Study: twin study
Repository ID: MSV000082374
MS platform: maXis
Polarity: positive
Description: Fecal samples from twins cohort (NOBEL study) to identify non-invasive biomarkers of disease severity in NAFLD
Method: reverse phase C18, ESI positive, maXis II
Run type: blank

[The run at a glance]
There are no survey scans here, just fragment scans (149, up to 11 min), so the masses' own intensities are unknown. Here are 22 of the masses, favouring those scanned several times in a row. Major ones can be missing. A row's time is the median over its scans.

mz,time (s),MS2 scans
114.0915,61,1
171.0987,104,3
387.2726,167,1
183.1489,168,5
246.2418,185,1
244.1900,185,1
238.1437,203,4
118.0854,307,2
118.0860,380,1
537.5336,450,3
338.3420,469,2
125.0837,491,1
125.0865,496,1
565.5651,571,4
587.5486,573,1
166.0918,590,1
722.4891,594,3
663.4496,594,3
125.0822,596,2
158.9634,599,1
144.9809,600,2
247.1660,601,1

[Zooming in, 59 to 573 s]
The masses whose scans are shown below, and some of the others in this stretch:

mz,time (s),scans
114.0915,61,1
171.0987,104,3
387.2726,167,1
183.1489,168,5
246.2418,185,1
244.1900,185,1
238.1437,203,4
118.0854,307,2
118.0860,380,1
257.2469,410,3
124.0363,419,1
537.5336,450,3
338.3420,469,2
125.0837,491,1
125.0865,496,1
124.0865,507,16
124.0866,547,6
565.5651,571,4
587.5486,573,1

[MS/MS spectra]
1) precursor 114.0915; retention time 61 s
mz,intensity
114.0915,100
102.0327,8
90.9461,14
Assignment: Ion formula probably C6H12NO+.

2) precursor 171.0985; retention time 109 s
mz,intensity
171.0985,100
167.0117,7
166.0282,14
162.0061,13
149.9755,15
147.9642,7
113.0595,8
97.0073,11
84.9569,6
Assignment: Ion formula probably C7H16NaO3+. This scan alone may not settle the call.

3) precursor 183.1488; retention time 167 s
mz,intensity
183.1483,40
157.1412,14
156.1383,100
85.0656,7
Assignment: C10H19N2O+; most likely C10H18N2O as [M+H]+. No structure assigned. This scan alone may not settle the call. Estimated probability 0.92.
Annotated peaks: 156.1383 = C9H18NO+ loss of HCN; 183.1483 = C10H19N2O+ precursor

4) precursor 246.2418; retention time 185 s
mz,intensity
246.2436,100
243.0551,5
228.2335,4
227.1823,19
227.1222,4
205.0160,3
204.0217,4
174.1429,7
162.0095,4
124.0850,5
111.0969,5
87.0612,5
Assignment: Ion formula probably C14H32NO2+.

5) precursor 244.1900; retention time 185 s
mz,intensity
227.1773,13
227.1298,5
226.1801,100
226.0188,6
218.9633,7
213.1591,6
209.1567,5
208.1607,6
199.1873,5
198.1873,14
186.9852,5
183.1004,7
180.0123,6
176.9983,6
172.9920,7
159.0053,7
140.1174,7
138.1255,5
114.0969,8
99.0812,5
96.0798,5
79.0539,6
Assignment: C13H26NO3+; most likely C13H25NO3 as [M+H]+. No structure assigned. Estimated probability 0.83.
Annotated peaks: 79.0539 = C6H7+; 96.0798 = C6H10N+; 226.1801 = C13H24NO2+ loss of H2O

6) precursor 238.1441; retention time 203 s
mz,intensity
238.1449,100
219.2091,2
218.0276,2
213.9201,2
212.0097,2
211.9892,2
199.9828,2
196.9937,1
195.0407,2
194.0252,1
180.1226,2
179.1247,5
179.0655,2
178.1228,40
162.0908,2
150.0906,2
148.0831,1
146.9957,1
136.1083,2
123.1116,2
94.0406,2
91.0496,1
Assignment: Tentative formulas, best first: C13H20NO3+ 0.20. Precursor loses C2H4O2 to 178.1228.

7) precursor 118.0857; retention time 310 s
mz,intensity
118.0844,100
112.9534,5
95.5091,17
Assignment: Ion formula probably C5H12NO2+. This scan alone may not settle the call.

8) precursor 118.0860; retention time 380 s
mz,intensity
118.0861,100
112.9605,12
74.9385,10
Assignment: Ion formula probably C5H12NO2+. This scan alone may not settle the call.

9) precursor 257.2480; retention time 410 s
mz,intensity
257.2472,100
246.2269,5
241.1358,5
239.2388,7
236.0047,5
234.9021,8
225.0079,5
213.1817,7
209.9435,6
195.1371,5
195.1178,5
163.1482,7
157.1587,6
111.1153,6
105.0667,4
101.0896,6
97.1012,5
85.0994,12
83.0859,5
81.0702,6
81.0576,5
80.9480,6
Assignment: Ion formula C16H33O2+; adduct and structure open.

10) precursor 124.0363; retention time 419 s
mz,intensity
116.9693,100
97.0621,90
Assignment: Reads as inorganic or metal-containing ion. This scan alone may not settle the call. Estimated probability 0.56.

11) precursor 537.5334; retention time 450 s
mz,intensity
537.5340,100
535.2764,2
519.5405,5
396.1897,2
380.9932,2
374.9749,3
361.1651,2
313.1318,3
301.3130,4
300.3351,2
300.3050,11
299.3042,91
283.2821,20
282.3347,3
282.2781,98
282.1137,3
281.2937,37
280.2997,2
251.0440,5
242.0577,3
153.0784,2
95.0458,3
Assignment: [M+H]+ of C34H68N2O2; a weak lead is N-[2-(hexadecanoylamino)ethyl]hexadecanamide, CCCCCCCCCCCCCCCC(=O)NCCNC(=O)CCCCCCCCCCCCCCC or something close to it. Estimated probability 0.65. Likely class: Fatty Acyls.
Annotated peaks: 281.2937 = C18H37N2+; 282.2781 = C18H36NO+; 299.3042 = C18H39N2O+; 537.5340 = C34H69N2O2+ precursor

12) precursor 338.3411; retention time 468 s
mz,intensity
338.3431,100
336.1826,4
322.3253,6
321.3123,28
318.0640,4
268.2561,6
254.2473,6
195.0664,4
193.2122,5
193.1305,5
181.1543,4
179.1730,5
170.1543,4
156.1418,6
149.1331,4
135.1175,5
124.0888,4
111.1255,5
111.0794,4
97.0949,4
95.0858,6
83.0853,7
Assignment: Tentative formulas, best first: C22H44NO+ 0.73. The first would be C22H43NO as [M+H]+. Under C22H44NO+: fragments: 321.3123 C22H41O+, 254.2473 C16H32NO+, 170.1543 C10H20NO+, 111.0794 C7H11O+, 95.0858 C7H11+, 83.0853 C6H11+. Precursor loses NH3 to 321.3123.

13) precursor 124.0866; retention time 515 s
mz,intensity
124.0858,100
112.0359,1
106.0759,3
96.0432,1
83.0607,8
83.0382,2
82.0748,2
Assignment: Ion formula C6H10N3+; adduct and structure open.

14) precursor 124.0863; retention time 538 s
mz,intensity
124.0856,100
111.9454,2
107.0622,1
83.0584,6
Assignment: Ion formula C6H10N3+; adduct and structure open. This scan alone may not settle the call.

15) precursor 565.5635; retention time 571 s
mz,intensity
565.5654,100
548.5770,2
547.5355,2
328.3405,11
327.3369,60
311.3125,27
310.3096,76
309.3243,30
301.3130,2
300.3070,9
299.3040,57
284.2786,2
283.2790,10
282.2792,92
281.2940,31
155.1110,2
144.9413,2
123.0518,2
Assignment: Likely N-[2-(hexadecanoylamino)ethyl]octadecanamide, CCCCCCCCCCCCCCCCCC(=O)NCCNC(=O)CCCCCCCCCCCCCCC or a close isomer (C36H72N2O2, [M+H]+). Estimated probability 0.72.
Annotated peaks: 281.2940 = C18H37N2+; 282.2792 = C18H36NO+; 299.3040 = C18H39N2O+; 309.3243 = C20H41N2+; 310.3096 = C20H40NO+; 327.3369 = C20H43N2O+; 565.5654 = C36H73N2O2+ precursor

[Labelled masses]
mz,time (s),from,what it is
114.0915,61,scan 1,tentatively C6H12NO+
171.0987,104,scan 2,tentatively C7H16NaO3+
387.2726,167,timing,probably [2M+Na]+ of the molecule that gives 183.1489 (C10H18N2O)
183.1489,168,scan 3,probably C10H18N2O [M+H]+
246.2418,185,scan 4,tentatively C14H32NO2+
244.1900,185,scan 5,probably C13H25NO3 [M+H]+
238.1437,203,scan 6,unassigned
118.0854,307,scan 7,tentatively C5H12NO2+
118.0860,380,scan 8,tentatively C5H12NO2+
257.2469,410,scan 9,probably C16H33O2+
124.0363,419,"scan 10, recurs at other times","probably an inorganic or metal-containing ion (perhaps background, or a peak's tail)"
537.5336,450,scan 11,"tentatively N-[2-(hexadecanoylamino)ethyl]hexadecanamide or an isomer, C34H68N2O2 [M+H]+, usually a lab contaminant"
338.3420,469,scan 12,unassigned
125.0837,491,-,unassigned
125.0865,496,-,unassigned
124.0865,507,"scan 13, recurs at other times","probably C6H10N3+ (perhaps background, or a peak's tail)"
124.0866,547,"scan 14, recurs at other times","probably C6H10N3+ (perhaps background, or a peak's tail)"
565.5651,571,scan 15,"likely N-[2-(hexadecanoylamino)ethyl]octadecanamide or an isomer, C36H72N2O2 [M+H]+, usually a lab contaminant"
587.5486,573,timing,"probably [M+Na]+ of the molecule that gives 565.5651 (likely N-[2-(hexadecanoylamino)ethyl]octadecanamide or an isomer), usually a lab contaminant"

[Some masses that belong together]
- At 168 s, 2 masses probably come from one molecule, C10H18N2O: 183.1489 [M+H]+ and 387.2726 [2M+Na]+.
- At 571 s, 2 masses probably come from one molecule, likely N-[2-(hexadecanoylamino)ethyl]octadecanamide or an isomer (C36H72N2O2), usually a lab contaminant: 565.5651 [M+H]+ and 587.5486 [M+Na]+.